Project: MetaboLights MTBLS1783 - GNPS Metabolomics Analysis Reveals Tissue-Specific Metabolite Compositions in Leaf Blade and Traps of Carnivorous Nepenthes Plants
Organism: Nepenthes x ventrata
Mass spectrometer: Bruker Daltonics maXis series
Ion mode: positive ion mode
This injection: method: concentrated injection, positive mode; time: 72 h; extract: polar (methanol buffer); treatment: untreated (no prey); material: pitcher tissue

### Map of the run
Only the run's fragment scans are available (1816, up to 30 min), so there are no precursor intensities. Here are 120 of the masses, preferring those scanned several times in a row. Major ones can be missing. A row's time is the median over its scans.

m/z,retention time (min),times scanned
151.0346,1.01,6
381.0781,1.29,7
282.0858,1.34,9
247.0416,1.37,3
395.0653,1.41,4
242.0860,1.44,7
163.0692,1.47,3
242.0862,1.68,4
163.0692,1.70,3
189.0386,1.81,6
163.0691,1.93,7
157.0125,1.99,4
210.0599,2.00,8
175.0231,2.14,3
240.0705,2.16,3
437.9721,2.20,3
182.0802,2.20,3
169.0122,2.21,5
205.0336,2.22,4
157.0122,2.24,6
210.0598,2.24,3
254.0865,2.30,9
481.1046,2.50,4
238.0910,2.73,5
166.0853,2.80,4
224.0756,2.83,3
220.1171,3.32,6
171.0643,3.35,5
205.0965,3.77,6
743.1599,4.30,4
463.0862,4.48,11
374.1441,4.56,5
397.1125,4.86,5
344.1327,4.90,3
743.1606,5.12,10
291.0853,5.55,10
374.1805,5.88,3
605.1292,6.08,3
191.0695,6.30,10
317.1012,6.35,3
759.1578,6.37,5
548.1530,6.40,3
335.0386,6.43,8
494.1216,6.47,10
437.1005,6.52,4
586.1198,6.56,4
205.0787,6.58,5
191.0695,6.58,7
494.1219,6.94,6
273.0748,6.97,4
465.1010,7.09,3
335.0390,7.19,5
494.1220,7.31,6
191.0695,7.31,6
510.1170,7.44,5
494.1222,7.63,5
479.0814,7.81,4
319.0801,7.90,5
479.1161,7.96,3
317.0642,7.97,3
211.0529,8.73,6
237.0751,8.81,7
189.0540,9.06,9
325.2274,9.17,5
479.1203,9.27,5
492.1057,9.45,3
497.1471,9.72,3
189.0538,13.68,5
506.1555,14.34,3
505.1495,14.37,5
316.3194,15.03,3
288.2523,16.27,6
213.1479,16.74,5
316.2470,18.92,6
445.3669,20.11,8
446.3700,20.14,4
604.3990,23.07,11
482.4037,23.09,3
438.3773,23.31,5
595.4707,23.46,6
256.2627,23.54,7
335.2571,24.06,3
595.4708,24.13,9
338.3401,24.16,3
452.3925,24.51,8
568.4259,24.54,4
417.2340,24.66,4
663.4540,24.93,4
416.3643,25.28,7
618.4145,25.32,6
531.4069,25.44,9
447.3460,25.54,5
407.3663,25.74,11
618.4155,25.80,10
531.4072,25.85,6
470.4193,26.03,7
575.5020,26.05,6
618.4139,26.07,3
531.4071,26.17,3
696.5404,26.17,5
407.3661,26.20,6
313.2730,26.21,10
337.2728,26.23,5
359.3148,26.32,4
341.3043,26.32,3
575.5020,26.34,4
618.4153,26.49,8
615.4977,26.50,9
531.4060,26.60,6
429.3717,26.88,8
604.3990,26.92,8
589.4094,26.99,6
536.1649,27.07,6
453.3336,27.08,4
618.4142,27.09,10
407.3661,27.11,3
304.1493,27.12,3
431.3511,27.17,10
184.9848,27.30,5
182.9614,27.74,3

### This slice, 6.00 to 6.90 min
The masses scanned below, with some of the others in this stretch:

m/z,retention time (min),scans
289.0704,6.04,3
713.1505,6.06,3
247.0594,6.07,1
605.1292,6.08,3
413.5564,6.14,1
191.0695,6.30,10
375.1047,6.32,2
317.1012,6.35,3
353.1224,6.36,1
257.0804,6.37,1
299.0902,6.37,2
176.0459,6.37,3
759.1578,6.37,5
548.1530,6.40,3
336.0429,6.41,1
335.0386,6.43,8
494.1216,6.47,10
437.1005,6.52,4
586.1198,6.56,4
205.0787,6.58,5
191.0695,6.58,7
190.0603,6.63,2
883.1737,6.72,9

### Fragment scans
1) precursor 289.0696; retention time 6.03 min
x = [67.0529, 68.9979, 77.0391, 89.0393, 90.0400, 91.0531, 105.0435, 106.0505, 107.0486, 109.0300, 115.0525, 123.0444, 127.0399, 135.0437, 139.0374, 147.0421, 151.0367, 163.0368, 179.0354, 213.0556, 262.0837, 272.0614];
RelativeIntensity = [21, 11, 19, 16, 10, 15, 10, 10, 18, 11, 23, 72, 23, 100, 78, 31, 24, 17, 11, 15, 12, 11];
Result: Composition C15H13O6+; not identified further. A better scan would help confirm this.

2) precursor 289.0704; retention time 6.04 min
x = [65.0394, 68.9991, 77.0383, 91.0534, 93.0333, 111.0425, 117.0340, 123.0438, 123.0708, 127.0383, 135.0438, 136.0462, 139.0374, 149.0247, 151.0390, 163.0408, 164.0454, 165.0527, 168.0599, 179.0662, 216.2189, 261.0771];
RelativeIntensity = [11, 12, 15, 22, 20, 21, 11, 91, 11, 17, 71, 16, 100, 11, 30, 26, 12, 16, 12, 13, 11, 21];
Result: Composition C15H13O6+; not identified further. A better scan would help confirm this.

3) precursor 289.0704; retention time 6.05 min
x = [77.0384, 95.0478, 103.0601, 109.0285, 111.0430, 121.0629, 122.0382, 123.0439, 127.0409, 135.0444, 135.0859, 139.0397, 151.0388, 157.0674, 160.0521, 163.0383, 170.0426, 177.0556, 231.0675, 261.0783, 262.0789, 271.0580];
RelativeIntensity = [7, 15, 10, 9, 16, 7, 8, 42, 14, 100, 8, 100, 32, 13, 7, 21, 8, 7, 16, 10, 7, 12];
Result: Likely formula C15H12O6 ([M+H]+, ion C15H13O6+). A better scan would help confirm this. Confidence 0.90.
Peak assignments:
- 163.0383 C9H7O3+ loss of C6H6O3
- 151.0388 C8H7O3+ loss of C7H6O3
- 139.0397 C7H7O3+ loss of C8H6O3
- 135.0444 C8H7O2+ loss of C7H6O4
- 123.0439 C7H7O2+ loss of C8H6O4
- 111.0430 C6H7O2+ loss of C9H6O4
- 109.0285 C6H5O2+ loss of C9H8O4
- 77.0384 C6H5+
Possible structures for C15H12O6 [M+H]+ (probability):
- O=C1Cc2c(O)cc(O)cc2OC1c1ccc(O)c(O)c1, p=0.12
- 2-(3,4-dihydroxyphenyl)-4H-chromene-4,5,7-triol, Oc1cc(O)c2c(c1)OC(c1ccc(O)c(O)c1)=CC2O, p=0.05
- 4-(5,7-dihydroxy-2H-chromen-3-yl)benzene-1,2,3-triol, Oc1cc(O)c2c(c1)OCC(c1ccc(O)c(O)c1O)=C2, p=0.03
- other, p=0.80

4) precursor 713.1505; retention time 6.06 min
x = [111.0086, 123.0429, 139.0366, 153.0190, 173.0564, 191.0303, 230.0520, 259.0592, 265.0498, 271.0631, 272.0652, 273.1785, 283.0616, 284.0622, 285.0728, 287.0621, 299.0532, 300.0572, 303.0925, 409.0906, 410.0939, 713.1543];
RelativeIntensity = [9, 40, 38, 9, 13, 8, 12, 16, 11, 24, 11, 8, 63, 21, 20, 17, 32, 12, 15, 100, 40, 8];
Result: Likely formula C37H28O15 ([M+H]+, ion C37H29O15+).

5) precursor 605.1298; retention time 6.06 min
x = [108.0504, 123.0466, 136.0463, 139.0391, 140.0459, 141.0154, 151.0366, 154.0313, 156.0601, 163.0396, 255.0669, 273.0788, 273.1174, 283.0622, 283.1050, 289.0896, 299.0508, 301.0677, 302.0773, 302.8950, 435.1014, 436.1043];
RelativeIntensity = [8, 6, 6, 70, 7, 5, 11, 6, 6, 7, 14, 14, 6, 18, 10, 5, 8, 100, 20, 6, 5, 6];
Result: Ion formula probably C31H25O13+. A better scan would help confirm this.

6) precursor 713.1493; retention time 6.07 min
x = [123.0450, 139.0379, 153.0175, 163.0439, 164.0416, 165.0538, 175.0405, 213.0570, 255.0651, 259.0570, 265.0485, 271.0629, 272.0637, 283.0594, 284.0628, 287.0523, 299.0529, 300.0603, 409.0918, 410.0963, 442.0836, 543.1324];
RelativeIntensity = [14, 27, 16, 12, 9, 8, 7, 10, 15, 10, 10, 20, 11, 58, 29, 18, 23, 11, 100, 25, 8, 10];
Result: Likely formula C37H28O15 ([M+H]+, ion C37H29O15+). Confidence 0.87.
Peak assignments:
- 409.0918 C22H17O8+
- 283.0594 C16H11O5+
- 265.0485 C16H9O4+
- 255.0651 C15H11O4+
- 165.0538 C9H9O3+
- 153.0175 C7H5O4+
- 139.0379 C7H7O3+

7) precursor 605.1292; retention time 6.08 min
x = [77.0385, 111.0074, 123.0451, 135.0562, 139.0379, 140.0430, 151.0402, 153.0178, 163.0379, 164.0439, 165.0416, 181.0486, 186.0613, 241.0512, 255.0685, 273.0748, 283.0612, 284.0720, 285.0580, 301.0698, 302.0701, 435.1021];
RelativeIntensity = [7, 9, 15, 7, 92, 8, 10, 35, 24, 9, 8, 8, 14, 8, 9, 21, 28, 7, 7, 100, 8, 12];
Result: Likely formula C31H24O13 ([M+H]+, ion C31H25O13+). Confidence 0.93. Class: Flavonoids.
Peak assignments:
- 301.0698 C16H13O6+
- 283.0612 C16H11O5+
- 273.0748 C15H13O5+
- 181.0486 C9H9O4+
- 163.0379 C9H7O3+
- 153.0178 C7H5O4+
- 139.0379 C7H7O3+
- 111.0074 C5H3O3+
- 77.0385 C6H5+

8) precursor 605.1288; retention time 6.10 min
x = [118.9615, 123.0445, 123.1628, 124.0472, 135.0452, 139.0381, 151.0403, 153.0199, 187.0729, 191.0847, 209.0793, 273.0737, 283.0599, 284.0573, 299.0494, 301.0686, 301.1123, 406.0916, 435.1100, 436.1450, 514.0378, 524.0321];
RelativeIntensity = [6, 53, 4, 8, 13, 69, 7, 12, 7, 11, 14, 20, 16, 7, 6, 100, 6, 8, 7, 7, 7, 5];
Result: Likely formula C31H24O13 ([M+H]+, ion C31H25O13+). Confidence 0.77.
Peak assignments:
- 301.0686 C16H13O6+
- 283.0599 C16H11O5+
- 191.0847 C15H11+
- 139.0381 C7H7O3+
- 123.0445 C7H7O2+

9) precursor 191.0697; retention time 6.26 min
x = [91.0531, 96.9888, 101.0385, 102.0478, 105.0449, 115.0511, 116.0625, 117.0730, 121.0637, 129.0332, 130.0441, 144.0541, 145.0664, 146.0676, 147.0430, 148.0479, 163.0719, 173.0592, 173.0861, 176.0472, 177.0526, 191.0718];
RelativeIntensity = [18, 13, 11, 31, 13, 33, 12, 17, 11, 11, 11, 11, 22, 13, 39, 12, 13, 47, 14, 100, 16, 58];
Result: Precursor loses H2O to 173.0592. Ranked ion formulas (unconfirmed): C11H11O3+ 0.93. If C11H11O3+: fragment formulas: 173.0592 C11H9O2+, 147.0430 C9H7O2+, 129.0332 C9H5O+, 121.0637 C8H9O+, 101.0385 C8H5+. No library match.

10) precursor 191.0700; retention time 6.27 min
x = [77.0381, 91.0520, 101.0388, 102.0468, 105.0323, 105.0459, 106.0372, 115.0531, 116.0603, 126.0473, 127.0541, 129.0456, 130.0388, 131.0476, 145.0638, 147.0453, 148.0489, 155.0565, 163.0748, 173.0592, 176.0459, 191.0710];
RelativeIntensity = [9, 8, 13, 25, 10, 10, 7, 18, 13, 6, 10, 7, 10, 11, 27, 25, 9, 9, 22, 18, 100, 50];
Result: Composition C11H11O3+; not identified further. A better scan would help confirm this. Confidence 0.95.
Peak assignments:
- 191.0710 C11H11O3+ precursor
- 176.0459 C10H8O3+•
- 173.0592 C11H9O2+ loss of H2O
- 163.0748 C10H11O2+ loss of CO
- 145.0638 C10H9O+ loss of CH2O2
- 127.0541 C10H7+ loss of CH2O2 + H2O
- 115.0531 C9H7+ loss of C2H4O3
- 102.0468 C8H6+•
- 101.0388 C8H5+ loss of C3H6O3
- 77.0381 C6H5+ loss of C5H6O3

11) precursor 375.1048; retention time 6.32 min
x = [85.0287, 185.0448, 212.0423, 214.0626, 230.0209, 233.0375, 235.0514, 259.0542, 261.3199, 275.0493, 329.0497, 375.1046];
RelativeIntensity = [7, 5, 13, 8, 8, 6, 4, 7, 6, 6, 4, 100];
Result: Composition C17H20NaO8+; not identified further. This ion alone may not settle the call.

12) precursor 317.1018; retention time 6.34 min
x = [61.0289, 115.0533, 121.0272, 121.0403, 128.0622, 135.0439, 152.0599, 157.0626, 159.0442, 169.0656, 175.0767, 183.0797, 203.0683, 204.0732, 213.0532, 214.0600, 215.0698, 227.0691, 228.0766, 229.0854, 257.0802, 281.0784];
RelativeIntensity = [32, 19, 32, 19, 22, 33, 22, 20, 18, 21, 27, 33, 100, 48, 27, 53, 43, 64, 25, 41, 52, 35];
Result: Ion formula probably C17H17O6+. Confidence 0.81.
Peak assignments:
- 257.0802 C15H13O4+ loss of C2H4O2
- 229.0854 C14H13O3+ loss of C3H4O3
- 228.0766 C14H12O3+•
- 227.0691 C14H11O3+ loss of C3H6O3
- 215.0698 C13H11O3+ loss of C4H6O3
- 213.0532 C13H9O3+ loss of C4H8O3
- 183.0797 C13H11O+ loss of C4H6O5
- 169.0656 C12H9O+ loss of C5H8O5
- 159.0442 C10H7O2+ loss of C7H10O4
- 135.0439 C8H7O2+ loss of C9H10O4
- 128.0622 C10H8+•
- 121.0272 C7H5O2+ loss of C10H12O4
- 115.0533 C9H7+
- 61.0289 C2H5O2+

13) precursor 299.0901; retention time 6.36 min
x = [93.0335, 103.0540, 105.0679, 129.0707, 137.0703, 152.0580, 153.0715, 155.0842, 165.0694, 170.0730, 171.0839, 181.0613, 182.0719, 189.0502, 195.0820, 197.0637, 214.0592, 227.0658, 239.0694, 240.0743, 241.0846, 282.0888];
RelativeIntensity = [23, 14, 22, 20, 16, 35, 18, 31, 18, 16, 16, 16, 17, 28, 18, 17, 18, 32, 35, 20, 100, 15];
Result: Ion formula probably C17H15O5+.

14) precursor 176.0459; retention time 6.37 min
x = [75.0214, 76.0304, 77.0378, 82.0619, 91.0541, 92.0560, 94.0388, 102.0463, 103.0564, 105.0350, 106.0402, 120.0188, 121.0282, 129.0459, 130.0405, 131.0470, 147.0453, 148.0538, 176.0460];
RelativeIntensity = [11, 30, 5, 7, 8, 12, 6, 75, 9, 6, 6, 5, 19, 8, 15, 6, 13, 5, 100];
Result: Precursor loses CH2O2 to 130.0405, C2H2O3 to 102.0463. Fragments with one fitting formula: 77.0378 C6H5+. Ranked ion formulas (unconfirmed): C6H11NO3P+ 0.18. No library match.

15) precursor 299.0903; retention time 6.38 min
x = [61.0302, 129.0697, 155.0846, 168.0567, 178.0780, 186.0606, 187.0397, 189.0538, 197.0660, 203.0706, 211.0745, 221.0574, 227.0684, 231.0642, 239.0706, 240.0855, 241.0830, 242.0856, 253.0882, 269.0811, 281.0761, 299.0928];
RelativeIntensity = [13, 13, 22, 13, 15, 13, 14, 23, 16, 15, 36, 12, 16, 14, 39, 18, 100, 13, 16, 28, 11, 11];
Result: Composition C17H15O5+; not identified further.

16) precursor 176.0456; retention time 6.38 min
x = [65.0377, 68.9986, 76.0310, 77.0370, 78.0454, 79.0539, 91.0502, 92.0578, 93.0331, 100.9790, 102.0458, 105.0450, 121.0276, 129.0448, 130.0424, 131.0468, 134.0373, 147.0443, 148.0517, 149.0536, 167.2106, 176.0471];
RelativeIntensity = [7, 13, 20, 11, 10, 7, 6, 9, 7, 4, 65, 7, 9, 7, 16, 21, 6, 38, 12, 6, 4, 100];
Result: Precursor loses CO to 148.0517, C2H2O3 to 102.0458. Fragments with one fitting formula: 129.0448 C8H5N2+, 105.0450 C6H5N2+, 79.0539 C6H7+, 65.0377 C5H5+. No confident formula. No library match.

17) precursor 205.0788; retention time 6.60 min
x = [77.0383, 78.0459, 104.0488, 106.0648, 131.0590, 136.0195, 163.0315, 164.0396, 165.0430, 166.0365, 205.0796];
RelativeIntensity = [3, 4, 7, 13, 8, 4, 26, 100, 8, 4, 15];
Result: Likely formula C11H12N2S ([M+H]+, ion C11H13N2S+). Confidence 0.98.
Peak assignments:
- 205.0796 C11H13N2S+ precursor
- 164.0396 C8H8N2S+•
- 163.0315 C8H7N2S+ loss of C3H6
- 106.0648 C7H8N+ loss of C4H5NS
- 104.0488 C7H6N+ loss of C4H7NS
Possible structures for C11H12N2S [M+H]+ (probability):
- 6-methyl-2-prop-2-enylsulfanyl-1H-benzimidazole, C=CCSc1nc2ccc(C)cc2[nH]1, p=0.38
- 4-methyl-2-prop-2-enylsulfanyl-1H-benzimidazole, C=CCSc1nc2c(C)cccc2[nH]1, p=0.04
- other, p=0.58

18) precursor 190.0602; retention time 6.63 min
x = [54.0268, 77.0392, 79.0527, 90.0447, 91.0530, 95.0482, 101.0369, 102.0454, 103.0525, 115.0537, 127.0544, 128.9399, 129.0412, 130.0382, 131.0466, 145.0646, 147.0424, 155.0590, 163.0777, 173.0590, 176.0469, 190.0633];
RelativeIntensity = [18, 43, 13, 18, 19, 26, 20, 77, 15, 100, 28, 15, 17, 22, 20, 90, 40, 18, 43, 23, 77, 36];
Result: Likely formula C9H7N3O2 ([M+H]+, ion C9H8N3O2+).

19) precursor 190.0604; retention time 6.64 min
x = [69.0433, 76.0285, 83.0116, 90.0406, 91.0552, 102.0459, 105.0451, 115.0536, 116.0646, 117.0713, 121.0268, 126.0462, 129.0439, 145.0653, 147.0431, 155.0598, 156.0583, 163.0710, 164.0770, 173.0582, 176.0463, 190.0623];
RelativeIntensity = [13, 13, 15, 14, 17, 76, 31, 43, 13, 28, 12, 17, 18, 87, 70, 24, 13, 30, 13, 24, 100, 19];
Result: Ion formula probably C9H8N3O2+. A better scan would help confirm this.

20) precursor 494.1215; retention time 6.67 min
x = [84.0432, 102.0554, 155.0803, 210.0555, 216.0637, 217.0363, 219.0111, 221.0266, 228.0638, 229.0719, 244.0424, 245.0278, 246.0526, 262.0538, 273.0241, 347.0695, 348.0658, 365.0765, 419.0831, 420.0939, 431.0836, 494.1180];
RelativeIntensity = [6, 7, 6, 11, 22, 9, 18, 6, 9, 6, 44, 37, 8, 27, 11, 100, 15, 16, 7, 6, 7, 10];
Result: Likely formula C21H23N3O9S ([M+H]+, ion C21H24N3O9S+). Confidence 0.79. Class: Carboxylic acids and derivatives.
Peak assignments:
- 494.1180 C21H24N3O9S+ precursor
- 365.0765 C19H13N2O6+
- 347.0695 C16H15N2O5S+ loss of C5H9NO4
- 273.0241 C10H9O9+
- 262.0538 C13H12NO3S+
- 244.0424 C13H10NO2S+
- 228.0638 C5H14N3O5S+
- 221.0266 C11H9O3S+
- 219.0111 C11H7O3S+
- 216.0637 C4H14N3O5S+
- 102.0554 C4H8NO2+
Possible structures for C21H23N3O9S [M+H]+ (probability):
- CC1=C(SCC(NC(=O)CCC(N)C(=O)O)C(=O)NCC(=O)O)C(=O)c2c(O)cccc2C1=O, p=0.50
- other, p=0.50

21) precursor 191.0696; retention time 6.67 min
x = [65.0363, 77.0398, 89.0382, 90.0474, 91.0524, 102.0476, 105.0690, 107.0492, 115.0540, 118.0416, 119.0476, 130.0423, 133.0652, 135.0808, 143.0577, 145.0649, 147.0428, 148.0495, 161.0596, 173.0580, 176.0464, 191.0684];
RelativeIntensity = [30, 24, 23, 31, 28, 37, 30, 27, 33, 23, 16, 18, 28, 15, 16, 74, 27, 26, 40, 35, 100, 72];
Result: Precursor loses CH2O to 161.0596, CH2O2 to 145.0649, C3H2O3 to 105.0690. Ranked ion formulas (unconfirmed): C11H11O3+ 0.94. If C11H11O3+: fragments: 161.0596 C10H9O2+, 145.0649 C10H9O+, 135.0808 C9H11O+, 133.0652 C9H9O+, 115.0540 C9H7+, 107.0492 C7H7O+, 105.0690 C8H9+, 89.0382 C7H5+. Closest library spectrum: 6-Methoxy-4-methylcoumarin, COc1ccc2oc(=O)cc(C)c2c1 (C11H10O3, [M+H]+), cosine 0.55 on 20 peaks; too weak to name it.

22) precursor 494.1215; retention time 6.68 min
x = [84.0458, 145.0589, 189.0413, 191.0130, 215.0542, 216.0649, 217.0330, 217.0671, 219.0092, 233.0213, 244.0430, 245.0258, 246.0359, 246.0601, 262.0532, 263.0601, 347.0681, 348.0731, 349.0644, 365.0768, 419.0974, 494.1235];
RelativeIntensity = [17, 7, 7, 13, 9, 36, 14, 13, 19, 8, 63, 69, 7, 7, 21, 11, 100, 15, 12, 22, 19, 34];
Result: Likely formula C21H23N3O9S ([M+H]+, ion C21H24N3O9S+). Confidence 0.78. Class: Carboxylic acids and derivatives.
Peak assignments:
- 494.1235 C21H24N3O9S+ precursor
- 365.0768 C19H13N2O6+
- 347.0681 C16H15N2O5S+ loss of C5H9NO4
- 262.0532 C13H12NO3S+
- 246.0601 C9H12NO7+
- 245.0258 C13H9O3S+
- 244.0430 C13H10NO2S+
- 219.0092 C9H5N3O2S+•
- 217.0330 C8H9O7+
- 215.0542 C9H11O6+
Possible structures for C21H23N3O9S [M+H]+ (probability):
- CC1=C(SCC(NC(=O)CCC(N)C(=O)O)C(=O)NCC(=O)O)C(=O)c2c(O)cccc2C1=O, p=0.50
- other, p=0.50

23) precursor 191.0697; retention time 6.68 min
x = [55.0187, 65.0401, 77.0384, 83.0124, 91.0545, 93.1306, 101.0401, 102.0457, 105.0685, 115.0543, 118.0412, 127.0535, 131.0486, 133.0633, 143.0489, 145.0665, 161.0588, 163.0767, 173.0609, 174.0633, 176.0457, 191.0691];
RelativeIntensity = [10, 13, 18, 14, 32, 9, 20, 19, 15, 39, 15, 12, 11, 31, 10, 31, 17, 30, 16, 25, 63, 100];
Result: Likely formula C11H10O3 ([M+H]+, ion C11H11O3+).

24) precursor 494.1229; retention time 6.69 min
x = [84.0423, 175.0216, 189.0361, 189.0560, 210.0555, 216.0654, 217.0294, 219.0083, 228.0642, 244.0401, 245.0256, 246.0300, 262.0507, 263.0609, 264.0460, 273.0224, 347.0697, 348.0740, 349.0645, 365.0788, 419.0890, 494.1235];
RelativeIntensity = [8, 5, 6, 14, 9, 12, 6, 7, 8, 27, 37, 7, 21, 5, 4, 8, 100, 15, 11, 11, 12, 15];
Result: Likely formula C21H23N3O9S ([M+H]+, ion C21H24N3O9S+). Confidence 0.79. Class: Carboxylic acids and derivatives.
Peak assignments:
- 494.1235 C21H24N3O9S+ precursor
- 419.0890 C19H19N2O7S+ loss of C2H5NO2
- 365.0788 C16H17N2O6S+ loss of C5H7NO3
- 347.0697 C16H15N2O5S+ loss of C5H9NO4
- 217.0294 C3H9N2O9+
- 175.0216 C10H7OS+
Possible structures for C21H23N3O9S [M+H]+ (probability):
- CC1=C(SCC(NC(=O)CCC(N)C(=O)O)C(=O)NCC(=O)O)C(=O)c2c(O)cccc2C1=O, p=0.50
- other, p=0.50

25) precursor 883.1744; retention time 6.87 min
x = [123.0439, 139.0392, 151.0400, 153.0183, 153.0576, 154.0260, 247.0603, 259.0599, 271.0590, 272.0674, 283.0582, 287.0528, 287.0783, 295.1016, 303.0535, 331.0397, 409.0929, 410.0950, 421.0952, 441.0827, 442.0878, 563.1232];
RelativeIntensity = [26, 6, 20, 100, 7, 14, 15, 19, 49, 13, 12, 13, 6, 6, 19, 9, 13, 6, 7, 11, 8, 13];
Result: Fragments with one fitting formula: 139.0392 C7H7O3+, 123.0439 C7H7O2+. No confident formula. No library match.

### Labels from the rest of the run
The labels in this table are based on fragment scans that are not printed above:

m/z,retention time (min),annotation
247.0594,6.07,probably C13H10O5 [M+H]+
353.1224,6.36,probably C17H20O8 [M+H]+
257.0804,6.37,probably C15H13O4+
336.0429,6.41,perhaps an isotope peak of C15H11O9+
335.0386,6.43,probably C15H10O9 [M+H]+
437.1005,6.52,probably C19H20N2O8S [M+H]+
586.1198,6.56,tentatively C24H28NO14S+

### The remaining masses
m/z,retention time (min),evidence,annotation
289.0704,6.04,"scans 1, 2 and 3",probably C15H12O6 [M+H]+
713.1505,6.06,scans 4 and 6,probably C37H28O15 [M+H]+
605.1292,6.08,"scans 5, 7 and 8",probably C31H24O13 [M+H]+
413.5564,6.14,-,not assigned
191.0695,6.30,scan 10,probably C11H11O3+
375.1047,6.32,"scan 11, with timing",probably [M+Na]+ of the molecule that gives 353.1224 (C17H20O8)
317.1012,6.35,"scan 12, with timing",probably [M+H-2H2O]+ of the molecule that gives 353.1224 (C17H20O8)
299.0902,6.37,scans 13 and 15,tentatively C17H15O5+
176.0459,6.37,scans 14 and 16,not assigned
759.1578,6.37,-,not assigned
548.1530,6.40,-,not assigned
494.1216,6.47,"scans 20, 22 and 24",probably C21H23N3O9S [M+H]+
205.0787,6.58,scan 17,probably C11H12N2S [M+H]+
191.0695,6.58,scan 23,probably C11H10O3 [M+H]+
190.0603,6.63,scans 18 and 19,probably C9H7N3O2 [M+H]+
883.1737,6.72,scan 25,not assigned

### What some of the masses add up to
- At 6.36 min, 3 masses probably come from one molecule, C17H20O8: 353.1224 [M+H]+, 375.1047 [M+Na]+ and 317.1012 [M+H-2H2O]+.